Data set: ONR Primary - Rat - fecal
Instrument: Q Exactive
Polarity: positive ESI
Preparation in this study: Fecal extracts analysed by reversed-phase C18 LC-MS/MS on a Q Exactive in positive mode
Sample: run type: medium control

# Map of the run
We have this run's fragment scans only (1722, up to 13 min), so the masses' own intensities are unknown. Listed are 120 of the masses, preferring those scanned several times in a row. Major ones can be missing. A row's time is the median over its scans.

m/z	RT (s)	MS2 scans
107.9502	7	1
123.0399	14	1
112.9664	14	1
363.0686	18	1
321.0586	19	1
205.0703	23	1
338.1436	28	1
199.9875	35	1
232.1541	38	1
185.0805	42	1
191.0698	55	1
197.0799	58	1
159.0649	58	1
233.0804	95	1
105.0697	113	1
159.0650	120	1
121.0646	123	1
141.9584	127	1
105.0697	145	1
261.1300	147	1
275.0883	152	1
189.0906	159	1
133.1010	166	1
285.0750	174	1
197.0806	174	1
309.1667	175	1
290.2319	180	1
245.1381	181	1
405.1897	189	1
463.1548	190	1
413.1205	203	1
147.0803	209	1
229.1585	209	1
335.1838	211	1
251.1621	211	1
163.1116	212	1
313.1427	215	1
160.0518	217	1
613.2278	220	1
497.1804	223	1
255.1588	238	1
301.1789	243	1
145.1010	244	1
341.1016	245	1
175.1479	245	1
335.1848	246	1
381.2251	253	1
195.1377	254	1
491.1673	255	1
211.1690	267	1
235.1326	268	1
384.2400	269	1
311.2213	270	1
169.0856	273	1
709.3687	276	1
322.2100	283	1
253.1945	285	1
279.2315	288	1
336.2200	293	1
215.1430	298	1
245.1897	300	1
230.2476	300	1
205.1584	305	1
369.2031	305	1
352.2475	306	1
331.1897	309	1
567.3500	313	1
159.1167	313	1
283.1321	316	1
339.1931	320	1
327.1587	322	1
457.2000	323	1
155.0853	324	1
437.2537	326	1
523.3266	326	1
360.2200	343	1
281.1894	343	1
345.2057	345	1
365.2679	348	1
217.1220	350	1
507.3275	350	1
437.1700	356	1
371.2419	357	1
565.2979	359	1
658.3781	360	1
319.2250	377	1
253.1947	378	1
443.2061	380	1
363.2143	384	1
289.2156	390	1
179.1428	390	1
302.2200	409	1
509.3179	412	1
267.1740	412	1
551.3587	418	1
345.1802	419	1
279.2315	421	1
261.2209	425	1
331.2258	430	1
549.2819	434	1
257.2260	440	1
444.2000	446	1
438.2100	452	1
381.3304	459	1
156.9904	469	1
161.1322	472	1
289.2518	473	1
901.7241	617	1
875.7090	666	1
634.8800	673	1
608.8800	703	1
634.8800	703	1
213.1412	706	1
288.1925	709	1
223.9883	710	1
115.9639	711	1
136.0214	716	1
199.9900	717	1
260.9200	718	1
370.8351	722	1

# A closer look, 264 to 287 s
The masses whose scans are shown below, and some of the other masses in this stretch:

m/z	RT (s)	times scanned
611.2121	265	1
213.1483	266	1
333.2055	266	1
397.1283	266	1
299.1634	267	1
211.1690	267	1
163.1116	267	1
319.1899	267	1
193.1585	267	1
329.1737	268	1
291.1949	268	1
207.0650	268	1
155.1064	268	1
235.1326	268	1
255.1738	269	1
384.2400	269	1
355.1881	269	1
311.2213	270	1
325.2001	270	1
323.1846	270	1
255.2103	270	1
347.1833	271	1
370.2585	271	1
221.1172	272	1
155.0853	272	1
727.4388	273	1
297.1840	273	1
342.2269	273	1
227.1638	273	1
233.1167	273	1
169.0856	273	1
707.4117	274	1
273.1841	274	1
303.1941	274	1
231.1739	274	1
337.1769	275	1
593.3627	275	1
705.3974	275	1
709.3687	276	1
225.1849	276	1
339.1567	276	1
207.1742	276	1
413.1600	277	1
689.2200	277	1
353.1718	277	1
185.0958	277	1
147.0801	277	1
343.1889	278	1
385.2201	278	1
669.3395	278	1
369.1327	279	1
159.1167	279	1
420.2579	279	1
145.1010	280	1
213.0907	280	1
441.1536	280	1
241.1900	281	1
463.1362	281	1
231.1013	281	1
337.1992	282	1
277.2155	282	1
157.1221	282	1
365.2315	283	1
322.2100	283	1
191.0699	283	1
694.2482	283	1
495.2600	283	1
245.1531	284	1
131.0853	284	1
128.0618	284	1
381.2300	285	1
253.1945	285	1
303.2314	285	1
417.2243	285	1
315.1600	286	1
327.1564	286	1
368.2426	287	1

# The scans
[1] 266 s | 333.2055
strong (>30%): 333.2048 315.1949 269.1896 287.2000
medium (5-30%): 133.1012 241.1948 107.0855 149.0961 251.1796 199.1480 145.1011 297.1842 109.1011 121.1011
Likely formula C20H28O4 ([M+H]+, ion C20H29O4+). Confidence 0.94.
Annotated peaks: 107.0855 C8H11+; 109.1011 C8H13+; 121.1011 C9H13+; 133.1012 C10H13+; 145.1011 C11H13+ (loss of C9H16O4); 149.0961 C10H13O+ (loss of C10H16O3); 199.1480 C15H19+ (loss of C5H10O4); 241.1948 C18H25+ (loss of C2H4O4); 251.1796 C19H23+; 269.1896 C19H25O+ (loss of CH2O2 + H2O); 287.2000 C19H27O2+ (loss of CH2O2); 297.1842 C20H25O2+ (loss of 2 H2O); 315.1949 C20H27O3+ (loss of H2O); 333.2048 C20H29O4+ (precursor)

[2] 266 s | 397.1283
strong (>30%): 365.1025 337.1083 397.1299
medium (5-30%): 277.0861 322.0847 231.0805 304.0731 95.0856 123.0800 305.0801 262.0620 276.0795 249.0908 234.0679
Tentative composition C22H21O7+. This ion alone may not settle the call. Confidence 0.69.
Annotated peaks: 95.0856 C7H11+; 123.0800 C8H11O+; 231.0805 C17H11O+ (loss of C5H10O6); 234.0679 C16H10O2+•; 249.0908 C17H13O2+ (loss of C5H8O5); 262.0620 C17H10O3+•; 277.0861 C18H13O3+ (loss of C4H8O4); 304.0731 C19H12O4+•; 305.0801 C19H13O4+ (loss of C3H8O3); 365.1025 C21H17O6+ (loss of CH4O); 397.1299 C22H21O7+ (precursor)

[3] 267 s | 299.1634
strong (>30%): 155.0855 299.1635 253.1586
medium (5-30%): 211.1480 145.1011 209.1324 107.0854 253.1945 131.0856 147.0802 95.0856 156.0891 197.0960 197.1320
Ion formula C19H23O3+; adduct and structure open. Confidence 1.00.
Annotated peaks: 95.0856 C7H11+; 107.0854 C8H11+ (loss of C11H12O3); 131.0856 C10H11+ (loss of C9H12O3); 145.1011 C11H13+ (loss of C8H10O3); 147.0802 C10H11O+ (loss of C9H12O2); 155.0855 C12H11+ (loss of C7H12O3); 197.0960 C14H13O+ (loss of C5H10O2); 197.1320 C15H17+ (loss of C4H6O3); 209.1324 C16H17+ (loss of C3H6O3); 211.1480 C16H19+ (loss of C3H4O3); 253.1586 C18H21O+ (loss of CH2O2); 299.1635 C19H23O3+ (precursor)

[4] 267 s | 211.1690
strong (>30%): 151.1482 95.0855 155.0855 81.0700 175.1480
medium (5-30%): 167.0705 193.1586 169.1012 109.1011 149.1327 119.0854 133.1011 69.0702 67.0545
Ion formula C13H23O2+; adduct and structure open. Confidence 0.99.
Annotated peaks: 67.0545 C5H7+ (loss of C8H16O2); 69.0702 C5H9+ (loss of C8H14O2); 81.0700 C6H9+ (loss of C7H14O2); 95.0855 C7H11+ (loss of C6H12O2); 109.1011 C8H13+ (loss of C5H10O2); 133.1011 C10H13+; 149.1327 C11H17+ (loss of C2H6O2); 151.1482 C11H19+ (loss of C2H4O2); 175.1480 C13H19+ (loss of 2 H2O); 193.1586 C13H21O+ (loss of H2O)

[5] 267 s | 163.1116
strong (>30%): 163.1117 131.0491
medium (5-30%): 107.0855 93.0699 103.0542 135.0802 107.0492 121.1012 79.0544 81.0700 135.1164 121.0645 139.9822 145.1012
Ion formula C11H15O+; adduct and structure open. Confidence 1.00.
Annotated peaks: 79.0544 C6H7+ (loss of C5H8O); 81.0700 C6H9+ (loss of C5H6O); 93.0699 C7H9+ (loss of C4H6O); 103.0542 C8H7+ (loss of C3H8O); 107.0492 C7H7O+ (loss of C4H8); 107.0855 C8H11+ (loss of C3H4O); 121.0645 C8H9O+ (loss of C3H6); 121.1012 C9H13+ (loss of C2H2O); 135.0802 C9H11O+ (loss of C2H4); 135.1164 C10H15+ (loss of CO); 145.1012 C11H13+ (loss of H2O); 163.1117 C11H15O+ (precursor)

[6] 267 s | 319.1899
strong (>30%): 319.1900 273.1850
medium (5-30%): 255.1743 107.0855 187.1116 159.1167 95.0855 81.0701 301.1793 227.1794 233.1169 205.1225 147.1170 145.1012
Likely formula C19H26O4 ([M+H]+, ion C19H27O4+). Confidence 0.71.
Annotated peaks: 81.0701 C6H9+; 95.0855 C7H11+; 107.0855 C8H11+; 145.1012 C11H13+ (loss of C8H14O4); 147.1170 C11H15+ (loss of C8H12O4); 159.1167 C12H15+ (loss of C7H12O4); 187.1116 C13H15O+ (loss of C6H12O3); 205.1225 C13H17O2+ (loss of C6H10O2); 227.1794 C17H23+ (loss of C2H4O4); 233.1169 C14H17O3+ (loss of C5H10O); 255.1743 C18H23O+ (loss of CH2O2 + H2O); 273.1850 C18H25O2+ (loss of CH2O2); 301.1793 C19H25O3+ (loss of H2O); 319.1900 C19H27O4+ (precursor)

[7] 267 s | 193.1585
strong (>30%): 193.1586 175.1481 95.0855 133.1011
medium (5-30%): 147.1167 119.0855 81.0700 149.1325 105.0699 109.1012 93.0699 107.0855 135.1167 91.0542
Ion formula C13H21O+; adduct and structure open. Confidence 1.00.
Annotated peaks: 81.0700 C6H9+ (loss of C7H12O); 91.0542 C7H7+ (loss of C6H14O); 93.0699 C7H9+ (loss of C6H12O); 95.0855 C7H11+ (loss of C6H10O); 105.0699 C8H9+ (loss of C5H12O); 107.0855 C8H11+ (loss of C5H10O); 109.1012 C8H13+ (loss of C5H8O); 119.0855 C9H11+ (loss of C4H10O); 133.1011 C10H13+ (loss of C3H8O); 135.1167 C10H15+ (loss of C3H6O); 147.1167 C11H15+ (loss of C2H6O); 149.1325 C11H17+ (loss of C2H4O); 175.1481 C13H19+ (loss of H2O); 193.1586 C13H21O+ (precursor)

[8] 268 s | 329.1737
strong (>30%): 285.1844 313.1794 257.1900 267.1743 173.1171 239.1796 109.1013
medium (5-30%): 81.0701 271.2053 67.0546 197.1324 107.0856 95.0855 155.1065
Ion formula C20H25O4+; adduct and structure open. This ion alone may not settle the call. Confidence 0.94.
Annotated peaks: 67.0546 C5H7+; 81.0701 C6H9+; 95.0855 C7H11+; 107.0856 C8H11+; 109.1013 C8H13+; 155.1065 C9H15O2+ (loss of C11H10O2); 173.1171 C9H17O3+ (loss of C11H8O); 197.1324 C15H17+ (loss of C5H8O4); 239.1796 C18H23+ (loss of C2H2O4); 257.1900 C18H25O+ (loss of C2O3); 267.1743 C19H23O+ (loss of CH2O3); 285.1844 C19H25O2+ (loss of CO2)

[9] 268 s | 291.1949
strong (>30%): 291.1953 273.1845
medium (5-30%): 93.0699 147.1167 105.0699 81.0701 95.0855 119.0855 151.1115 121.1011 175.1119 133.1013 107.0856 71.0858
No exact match. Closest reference: FA 18:4;O ([M+H-H2O]+ 275.2006), shifted by +15.9949 (+O). That gives C18H27O3+. The scaffold is a hypothesis.
Annotated peaks: 81.0701 C6H9+; 93.0699 C7H9+ (loss of C11H18O3); 95.0855 C7H11+ (loss of C11H16O3); 105.0699 C8H9+ (loss of C10H18O3); 107.0856 C8H11+ (loss of C10H16O3); 119.0855 C9H11+ (loss of C9H16O3); 121.1011 C9H13+ (loss of C9H14O3); 133.1013 C10H13+ (loss of C8H14O3); 147.1167 C11H15+ (loss of C7H12O3); 151.1115 C10H15O+ (loss of C8H12O2); 175.1119 C12H15O+ (loss of C6H12O2); 273.1845 C18H25O2+ (loss of H2O); 291.1953 C18H27O3+ (precursor)

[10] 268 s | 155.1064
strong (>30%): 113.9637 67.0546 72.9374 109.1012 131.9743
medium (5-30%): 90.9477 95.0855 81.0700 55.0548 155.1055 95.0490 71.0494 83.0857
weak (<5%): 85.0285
Likely formula C9H14O2 ([M+H]+, ion C9H15O2+). Some main peaks are unassigned, so the spectrum may be mixed.

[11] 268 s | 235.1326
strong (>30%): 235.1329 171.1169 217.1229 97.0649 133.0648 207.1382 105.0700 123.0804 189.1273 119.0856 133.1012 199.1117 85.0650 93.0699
Ion formula C14H19O3+; adduct and structure open. Confidence 1.00.
Annotated peaks: 85.0650 C5H9O+ (loss of C9H10O2); 93.0699 C7H9+ (loss of C7H10O3); 97.0649 C6H9O+ (loss of C8H10O2); 105.0700 C8H9+ (loss of C6H10O3); 119.0856 C9H11+ (loss of C5H8O3); 123.0804 C8H11O+ (loss of C6H8O2); 133.0648 C9H9O+ (loss of C5H10O2); 133.1012 C10H13+ (loss of C4H6O3); 171.1169 C13H15+ (loss of CH2O2 + H2O); 189.1273 C13H17O+ (loss of CH2O2); 199.1117 C14H15O+ (loss of 2 H2O); 207.1382 C13H19O2+ (loss of CO); 217.1229 C14H17O2+ (loss of H2O); 235.1329 C14H19O3+ (precursor)

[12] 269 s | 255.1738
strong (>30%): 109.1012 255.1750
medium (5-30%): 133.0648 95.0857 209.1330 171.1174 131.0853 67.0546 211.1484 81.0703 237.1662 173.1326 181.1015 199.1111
Ion formula C18H23O+; adduct and structure open. Confidence 1.00.
Annotated peaks: 67.0546 C5H7+ (loss of C13H16O); 81.0703 C6H9+ (loss of C12H14O); 95.0857 C7H11+ (loss of C11H12O); 109.1012 C8H13+ (loss of C10H10O); 131.0853 C10H11+ (loss of C8H12O); 133.0648 C9H9O+ (loss of C9H14); 171.1174 C13H15+ (loss of C5H8O); 173.1326 C13H17+ (loss of C5H6O); 181.1015 C14H13+ (loss of C4H10O); 199.1111 C14H15O+ (loss of C4H8); 209.1330 C16H17+ (loss of C2H6O); 211.1484 C16H19+ (loss of C2H4O); 255.1750 C18H23O+ (precursor)

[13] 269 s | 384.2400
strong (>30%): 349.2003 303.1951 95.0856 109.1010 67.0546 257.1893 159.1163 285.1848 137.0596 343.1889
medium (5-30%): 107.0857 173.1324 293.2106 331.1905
Fragments with one fitting formula: 173.1324 C13H17+, 159.1163 C12H15+, 109.1010 C8H13+, 107.0857 C8H11+, 95.0856 C7H11+, 67.0546 C5H7+.

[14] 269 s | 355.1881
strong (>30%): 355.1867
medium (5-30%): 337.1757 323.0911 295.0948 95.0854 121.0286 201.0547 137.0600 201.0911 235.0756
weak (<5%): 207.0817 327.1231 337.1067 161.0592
Comes out with scan 1, and together they fit one molecule, C20H28O4, as [M+H]+ there and [M+Na]+ here. So this ion is probably C20H28NaO4+.

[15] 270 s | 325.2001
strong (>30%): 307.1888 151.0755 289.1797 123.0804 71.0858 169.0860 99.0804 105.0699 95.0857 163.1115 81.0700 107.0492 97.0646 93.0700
Ion formula C18H29O5+; adduct and structure open. Confidence 1.00.
Annotated peaks: 71.0858 C5H11+; 81.0700 C6H9+; 93.0700 C7H9+; 95.0857 C7H11+; 97.0646 C6H9O+; 99.0804 C6H11O+; 105.0699 C8H9+; 107.0492 C7H7O+; 123.0804 C8H11O+; 151.0755 C9H11O2+ (loss of C9H18O3); 163.1115 C11H15O+ (loss of C7H14O4); 169.0860 C9H13O3+ (loss of C9H16O2); 289.1797 C18H25O3+ (loss of 2 H2O)

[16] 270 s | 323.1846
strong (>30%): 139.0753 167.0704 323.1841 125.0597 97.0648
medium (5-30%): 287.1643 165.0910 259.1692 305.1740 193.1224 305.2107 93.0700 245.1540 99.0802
Tentative composition C18H27O5+. This scan alone may not settle the call. Confidence 0.88.
Annotated peaks: 93.0700 C7H9+; 97.0648 C6H9O+; 99.0802 C6H11O+; 125.0597 C7H9O2+ (loss of C11H18O3); 139.0753 C8H11O2+ (loss of C10H16O3); 165.0910 C10H13O2+ (loss of C8H14O3); 167.0704 C9H11O3+ (loss of C9H16O2); 193.1224 C12H17O2+ (loss of C6H10O3); 245.1540 C16H21O2+ (loss of C2H6O3); 259.1692 C17H23O2+ (loss of CH2O2 + H2O); 287.1643 C18H23O3+ (loss of 2 H2O); 305.1740 C18H25O4+ (loss of H2O); 323.1841 C18H27O5+ (precursor)

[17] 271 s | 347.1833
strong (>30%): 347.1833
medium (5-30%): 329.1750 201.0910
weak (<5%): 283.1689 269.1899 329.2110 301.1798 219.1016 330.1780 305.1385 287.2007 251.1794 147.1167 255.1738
Likely formula C20H26O5 ([M+H]+, ion C20H27O5+). Confidence 0.90.
Annotated peaks: 147.1167 C11H15+; 201.0910 C13H13O2+ (loss of C7H14O3); 219.1016 C13H15O3+ (loss of C7H12O2); 251.1794 C19H23+ (loss of CH4O5); 255.1738 C18H23O+ (loss of C2H4O4); 269.1899 C19H25O+ (loss of CH2O4); 283.1689 C19H23O2+ (loss of CH2O2 + H2O); 301.1798 C19H25O3+ (loss of CH2O2); 305.1385 C17H21O5+ (loss of C3H6); 329.1750 C20H25O4+ (loss of H2O); 347.1833 C20H27O5+ (precursor)

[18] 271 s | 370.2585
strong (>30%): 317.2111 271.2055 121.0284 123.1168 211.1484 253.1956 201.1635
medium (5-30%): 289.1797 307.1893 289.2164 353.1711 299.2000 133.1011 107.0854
Likely formula C20H32O5 ([M+NH4]+, ion C20H36NO5+). Confidence 0.99.
Annotated peaks: 107.0854 C8H11+; 121.0284 C7H5O2+; 123.1168 C9H15+; 133.1011 C10H13+; 201.1635 C15H21+; 253.1956 C19H25+; 271.2055 C19H27O+; 289.1797 C18H25O3+; 289.2164 C19H29O2+; 299.2000 C20H27O2+; 307.1893 C18H27O4+; 317.2111 C20H29O3+ (loss of 2 H2O + NH3)

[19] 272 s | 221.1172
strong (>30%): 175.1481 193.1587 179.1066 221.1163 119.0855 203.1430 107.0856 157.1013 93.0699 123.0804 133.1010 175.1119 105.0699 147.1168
Ion formula C13H17O3+; adduct and structure open. Confidence 1.00.
Annotated peaks: 93.0699 C7H9+ (loss of C6H8O3); 105.0699 C8H9+ (loss of C5H8O3); 107.0856 C8H11+ (loss of C5H6O3); 119.0855 C9H11+ (loss of C4H6O3); 123.0804 C8H11O+ (loss of C5H6O2); 133.1010 C10H13+ (loss of C3H4O3); 147.1168 C11H15+ (loss of C2H2O3); 157.1013 C12H13+ (loss of CH2O2 + H2O); 175.1119 C12H15O+ (loss of CH2O2); 179.1066 C11H15O2+ (loss of C2H2O); 221.1163 C13H17O3+ (precursor)

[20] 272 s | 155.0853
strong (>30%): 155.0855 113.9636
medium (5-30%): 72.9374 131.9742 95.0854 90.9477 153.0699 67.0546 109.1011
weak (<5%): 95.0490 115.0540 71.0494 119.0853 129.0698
Ion formula C12H11+; adduct and structure open. Possibly formed in the source.

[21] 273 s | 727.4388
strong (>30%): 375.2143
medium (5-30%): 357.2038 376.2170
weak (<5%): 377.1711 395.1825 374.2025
Elutes with scan 18, and the two masses fit one molecule, C20H32O5, as [M+NH4]+ there and [2M+Na]+ here. The ion is then C40H64NaO10+.
Annotated peaks: 357.2038 C20H30NaO4+; 375.2143 C20H32NaO5+

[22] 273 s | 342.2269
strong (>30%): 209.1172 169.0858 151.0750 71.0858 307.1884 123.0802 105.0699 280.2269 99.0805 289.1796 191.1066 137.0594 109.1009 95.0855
Ion formula C18H32NO5+; adduct and structure open. Confidence 1.00.
Annotated peaks: 71.0858 C5H11+; 95.0855 C7H11+; 99.0805 C6H11O+; 105.0699 C8H9+; 109.1009 C8H13+; 123.0802 C8H11O+; 137.0594 C8H9O2+; 151.0750 C9H11O2+ (loss of C9H21NO3); 169.0858 C9H13O3+ (loss of C9H19NO2); 209.1172 C12H17O3+ (loss of C6H15NO2); 280.2269 C17H30NO2+ (loss of CH2O3); 289.1796 C18H25O3+ (loss of 2 H2O + NH3)

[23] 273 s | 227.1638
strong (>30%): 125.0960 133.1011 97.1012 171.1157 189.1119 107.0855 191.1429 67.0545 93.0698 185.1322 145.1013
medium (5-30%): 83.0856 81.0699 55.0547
Ion formula C13H23O3+; adduct and structure open. Confidence 0.99.
Annotated peaks: 55.0547 C4H7+ (loss of C9H16O3); 67.0545 C5H7+ (loss of C8H16O3); 81.0699 C6H9+ (loss of C7H14O3); 83.0856 C6H11+ (loss of C7H12O3); 93.0698 C7H9+ (loss of C6H14O3); 97.1012 C7H13+ (loss of C6H10O3); 107.0855 C8H11+ (loss of C5H12O3); 125.0960 C8H13O+ (loss of C5H10O2); 133.1011 C10H13+; 145.1013 C11H13+; 191.1429 C13H19O+ (loss of 2 H2O)

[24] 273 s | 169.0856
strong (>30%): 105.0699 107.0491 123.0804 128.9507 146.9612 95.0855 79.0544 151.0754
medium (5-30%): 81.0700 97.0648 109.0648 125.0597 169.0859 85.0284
Tentative composition C9H13O3+. Possibly formed in the source. Confidence 0.75.
Annotated peaks: 79.0544 C6H7+ (loss of C3H6O3); 81.0700 C6H9+ (loss of C3H4O3); 85.0284 C4H5O2+ (loss of C5H8O); 95.0855 C7H11+ (loss of C2H2O3); 97.0648 C6H9O+ (loss of C3H4O2); 105.0699 C8H9+ (loss of CH2O2 + H2O); 107.0491 C7H7O+ (loss of C2H6O2); 109.0648 C7H9O+ (loss of C2H4O2); 123.0804 C8H11O+ (loss of CH2O2); 125.0597 C7H9O2+ (loss of C2H4O); 151.0754 C9H11O2+ (loss of H2O); 169.0859 C9H13O3+ (precursor)

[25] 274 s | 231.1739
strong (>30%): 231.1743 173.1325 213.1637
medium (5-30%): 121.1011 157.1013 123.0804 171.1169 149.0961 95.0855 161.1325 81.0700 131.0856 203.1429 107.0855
Ion formula C16H23O+; adduct and structure open. Confidence 1.00.
Annotated peaks: 81.0700 C6H9+ (loss of C10H14O); 95.0855 C7H11+ (loss of C9H12O); 107.0855 C8H11+ (loss of C8H12O); 121.1011 C9H13+ (loss of C7H10O); 123.0804 C8H11O+ (loss of C8H12); 131.0856 C10H11+ (loss of C6H12O); 149.0961 C10H13O+ (loss of C6H10); 157.1013 C12H13+ (loss of C4H10O); 161.1325 C12H17+ (loss of C4H6O); 171.1169 C13H15+ (loss of C3H8O); 173.1325 C13H17+ (loss of C3H6O); 203.1429 C14H19O+ (loss of C2H4); 213.1637 C16H21+ (loss of H2O); 231.1743 C16H23O+ (precursor)

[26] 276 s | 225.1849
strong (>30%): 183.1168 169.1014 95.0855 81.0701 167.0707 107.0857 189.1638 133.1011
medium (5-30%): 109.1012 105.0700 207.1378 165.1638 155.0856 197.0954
Ion formula C14H25O2+; adduct and structure open. Confidence 0.93.
Annotated peaks: 81.0701 C6H9+ (loss of C8H16O2); 95.0855 C7H11+ (loss of C7H14O2); 105.0700 C8H9+; 107.0857 C8H11+ (loss of C6H14O2); 109.1012 C8H13+ (loss of C6H12O2); 165.1638 C12H21+ (loss of C2H4O2); 189.1638 C14H21+ (loss of 2 H2O)

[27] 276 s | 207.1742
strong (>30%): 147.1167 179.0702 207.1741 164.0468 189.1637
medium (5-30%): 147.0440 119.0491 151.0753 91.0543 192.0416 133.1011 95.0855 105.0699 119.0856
Ion formula C14H23O+; adduct and structure open. Confidence 0.98.
Annotated peaks: 91.0543 C7H7+ (loss of C7H16O); 95.0855 C7H11+ (loss of C7H12O); 105.0699 C8H9+ (loss of C6H14O); 119.0856 C9H11+ (loss of C5H12O); 133.1011 C10H13+ (loss of C4H10O); 147.1167 C11H15+ (loss of C3H8O); 189.1637 C14H21+ (loss of H2O); 207.1741 C14H23O+ (precursor)

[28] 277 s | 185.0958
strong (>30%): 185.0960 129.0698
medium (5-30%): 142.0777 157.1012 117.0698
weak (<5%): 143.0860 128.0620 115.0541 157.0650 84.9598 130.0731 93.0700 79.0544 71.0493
Ion formula C13H13O+; adduct and structure open. Confidence 1.00.
Annotated peaks: 79.0544 C6H7+ (loss of C7H6O); 93.0700 C7H9+ (loss of C6H4O); 115.0541 C9H7+ (loss of C4H6O); 117.0698 C9H9+ (loss of C4H4O); 128.0620 C10H8+•; 129.0698 C10H9+ (loss of C3H4O); 142.0777 C11H10+•; 143.0860 C11H11+ (loss of C2H2O); 157.0650 C11H9O+ (loss of C2H4); 157.1012 C12H13+ (loss of CO); 185.0960 C13H13O+ (precursor)

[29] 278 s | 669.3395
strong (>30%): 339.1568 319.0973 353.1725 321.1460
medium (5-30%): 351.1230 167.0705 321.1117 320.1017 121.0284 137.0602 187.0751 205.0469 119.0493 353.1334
Fragments with one fitting formula: 167.0705 C9H11O3+, 137.0602 C8H9O2+.

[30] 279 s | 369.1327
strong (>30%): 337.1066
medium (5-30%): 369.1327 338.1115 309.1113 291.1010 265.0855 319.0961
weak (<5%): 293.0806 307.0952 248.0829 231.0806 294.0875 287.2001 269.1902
Ion formula C21H21O6+; adduct and structure open. Confidence 1.00.
Annotated peaks: 265.0855 C17H13O3+ (loss of C4H8O3); 291.1010 C19H15O3+ (loss of C2H6O3); 293.0806 C18H13O4+ (loss of C3H8O2); 309.1113 C19H17O4+ (loss of C2H4O2); 319.0961 C20H15O4+; 337.1066 C20H17O5+ (loss of CH4O); 369.1327 C21H21O6+ (precursor)

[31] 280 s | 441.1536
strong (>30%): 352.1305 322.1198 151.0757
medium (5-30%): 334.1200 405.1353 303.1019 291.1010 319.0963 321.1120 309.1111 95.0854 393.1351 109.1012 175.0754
Tentative composition C24H25O8+. Confidence 0.56.
Annotated peaks: 95.0854 C7H11+; 109.1012 C8H13+; 151.0757 C9H11O2+; 175.0754 C11H11O2+; 291.1010 C19H15O3+ (loss of C5H10O5); 303.1019 C20H15O3+ (loss of C4H10O5); 309.1111 C19H17O4+ (loss of C5H8O4); 319.0963 C20H15O4+ (loss of C4H10O4); 321.1120 C20H17O4+ (loss of C4H8O4); 322.1198 C20H18O4+•; 334.1200 C21H18O4+•; 352.1305 C21H20O5+•

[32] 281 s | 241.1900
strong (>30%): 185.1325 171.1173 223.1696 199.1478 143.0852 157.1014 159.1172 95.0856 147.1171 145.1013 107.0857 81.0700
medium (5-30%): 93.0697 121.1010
Fragments with one fitting formula: 121.1010 C9H13+, 107.0857 C8H11+, 95.0856 C7H11+, 93.0697 C7H9+, 81.0700 C6H9+.

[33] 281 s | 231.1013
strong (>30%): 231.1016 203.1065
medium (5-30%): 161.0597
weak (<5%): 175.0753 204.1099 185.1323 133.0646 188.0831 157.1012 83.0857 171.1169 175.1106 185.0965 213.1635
Ion formula C14H15O3+; adduct and structure open. Confidence 0.99.
Annotated peaks: 83.0857 C6H11+ (loss of C8H4O3); 133.0646 C9H9O+ (loss of C5H6O2); 157.1012 C12H13+ (loss of C2H2O3); 161.0597 C10H9O2+ (loss of C4H6O); 175.0753 C11H11O2+ (loss of C3H4O); 203.1065 C13H15O2+ (loss of CO); 231.1016 C14H15O3+ (precursor)

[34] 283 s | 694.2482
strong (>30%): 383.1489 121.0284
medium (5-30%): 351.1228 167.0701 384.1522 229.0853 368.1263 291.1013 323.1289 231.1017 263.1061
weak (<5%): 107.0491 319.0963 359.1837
Likely formula C36H36O13 ([M+NH4]+, ion C36H40NO13+). Confidence 0.93.
Annotated peaks: 121.0284 C7H5O2+; 167.0701 C9H11O3+; 229.0853 C14H13O3+; 231.1017 C14H15O3+; 263.1061 C18H15O2+; 291.1013 C19H15O3+; 351.1228 C21H19O5+; 383.1489 C22H23O6+

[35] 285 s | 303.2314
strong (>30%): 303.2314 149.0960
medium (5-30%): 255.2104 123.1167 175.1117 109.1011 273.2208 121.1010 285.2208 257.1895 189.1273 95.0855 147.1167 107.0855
Ion formula C20H31O2+; adduct and structure open. Confidence 1.00.
Annotated peaks: 95.0855 C7H11+; 107.0855 C8H11+ (loss of C12H20O2); 109.1011 C8H13+ (loss of C12H18O2); 121.1010 C9H13+ (loss of C11H18O2); 123.1167 C9H15+ (loss of C11H16O2); 147.1167 C11H15+ (loss of C9H16O2); 149.0960 C10H13O+ (loss of C10H18O); 175.1117 C12H15O+ (loss of C8H16O); 189.1273 C13H17O+ (loss of C7H14O); 255.2104 C19H27+ (loss of CH4O2); 257.1895 C18H25O+ (loss of C2H6O); 273.2208 C19H29O+ (loss of CH2O); 285.2208 C20H29O+ (loss of H2O); 303.2314 C20H31O2+ (precursor)

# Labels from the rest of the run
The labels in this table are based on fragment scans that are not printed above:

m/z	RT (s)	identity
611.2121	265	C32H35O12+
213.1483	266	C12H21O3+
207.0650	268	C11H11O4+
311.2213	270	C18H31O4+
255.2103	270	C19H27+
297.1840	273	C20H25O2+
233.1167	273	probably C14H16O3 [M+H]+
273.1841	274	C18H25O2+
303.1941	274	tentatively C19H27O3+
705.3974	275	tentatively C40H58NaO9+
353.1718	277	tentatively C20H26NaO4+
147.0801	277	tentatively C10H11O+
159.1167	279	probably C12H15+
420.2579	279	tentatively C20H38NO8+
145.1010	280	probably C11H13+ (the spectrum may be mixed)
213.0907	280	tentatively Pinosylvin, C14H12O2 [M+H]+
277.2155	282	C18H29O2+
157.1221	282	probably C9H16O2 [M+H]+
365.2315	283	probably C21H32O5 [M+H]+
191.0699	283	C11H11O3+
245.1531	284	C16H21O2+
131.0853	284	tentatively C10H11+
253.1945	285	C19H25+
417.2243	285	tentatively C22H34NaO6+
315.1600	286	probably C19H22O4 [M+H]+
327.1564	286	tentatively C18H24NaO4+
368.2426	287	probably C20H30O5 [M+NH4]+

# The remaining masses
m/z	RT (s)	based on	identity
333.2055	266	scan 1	probably C20H28O4 [M+H]+
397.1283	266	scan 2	tentatively C22H21O7+
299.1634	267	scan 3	C19H23O3+
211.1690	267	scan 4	C13H23O2+
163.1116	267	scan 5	C11H15O+
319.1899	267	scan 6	probably C19H26O4 [M+H]+
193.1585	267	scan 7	C13H21O+
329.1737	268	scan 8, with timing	probably [M+H-H2O]+ of the molecule that gives 347.1833 (C20H26O5)
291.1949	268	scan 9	C18H27O3+
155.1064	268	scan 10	probably C9H14O2 [M+H]+ (the spectrum may be mixed)
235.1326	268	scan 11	C14H19O3+
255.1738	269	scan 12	C18H23O+
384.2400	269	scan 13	unknown
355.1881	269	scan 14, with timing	probably [M+Na]+ of the molecule that gives 333.2055 (C20H28O4)
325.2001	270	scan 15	C18H29O5+
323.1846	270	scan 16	tentatively C18H27O5+
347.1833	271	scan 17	probably C20H26O5 [M+H]+
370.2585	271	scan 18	probably C20H32O5 [M+NH4]+
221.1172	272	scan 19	C13H17O3+
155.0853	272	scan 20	probably C12H11+
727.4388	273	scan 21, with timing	probably [2M+Na]+ of the molecule that gives 370.2585 (C20H32O5)
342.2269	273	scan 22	C18H32NO5+
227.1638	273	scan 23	C13H23O3+
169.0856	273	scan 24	tentatively C9H13O3+
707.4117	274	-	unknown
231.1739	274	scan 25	C16H23O+
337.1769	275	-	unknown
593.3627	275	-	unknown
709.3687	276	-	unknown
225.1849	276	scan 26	C14H25O2+
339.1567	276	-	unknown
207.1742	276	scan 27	C14H23O+
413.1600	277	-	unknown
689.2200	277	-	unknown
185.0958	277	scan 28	C13H13O+
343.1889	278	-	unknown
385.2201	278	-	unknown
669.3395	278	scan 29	unknown
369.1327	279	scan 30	C21H21O6+
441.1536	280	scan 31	tentatively C24H25O8+
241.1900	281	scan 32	unknown
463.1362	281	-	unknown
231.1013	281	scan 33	C14H15O3+
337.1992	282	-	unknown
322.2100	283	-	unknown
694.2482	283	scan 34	probably C36H36O13 [M+NH4]+
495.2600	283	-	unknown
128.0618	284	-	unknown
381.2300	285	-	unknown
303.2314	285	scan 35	C20H31O2+

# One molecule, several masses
- At 266 s, 2 masses probably come from one molecule, C20H28O4: 333.2055 [M+H]+ and 355.1881 [M+Na]+.
- At 271 s, 2 masses probably come from one molecule, C20H26O5: 347.1833 [M+H]+ and 329.1737 [M+H-H2O]+.
- At 271 s, 2 masses probably come from one molecule, C20H32O5: 370.2585 [M+NH4]+ and 727.4388 [2M+Na]+.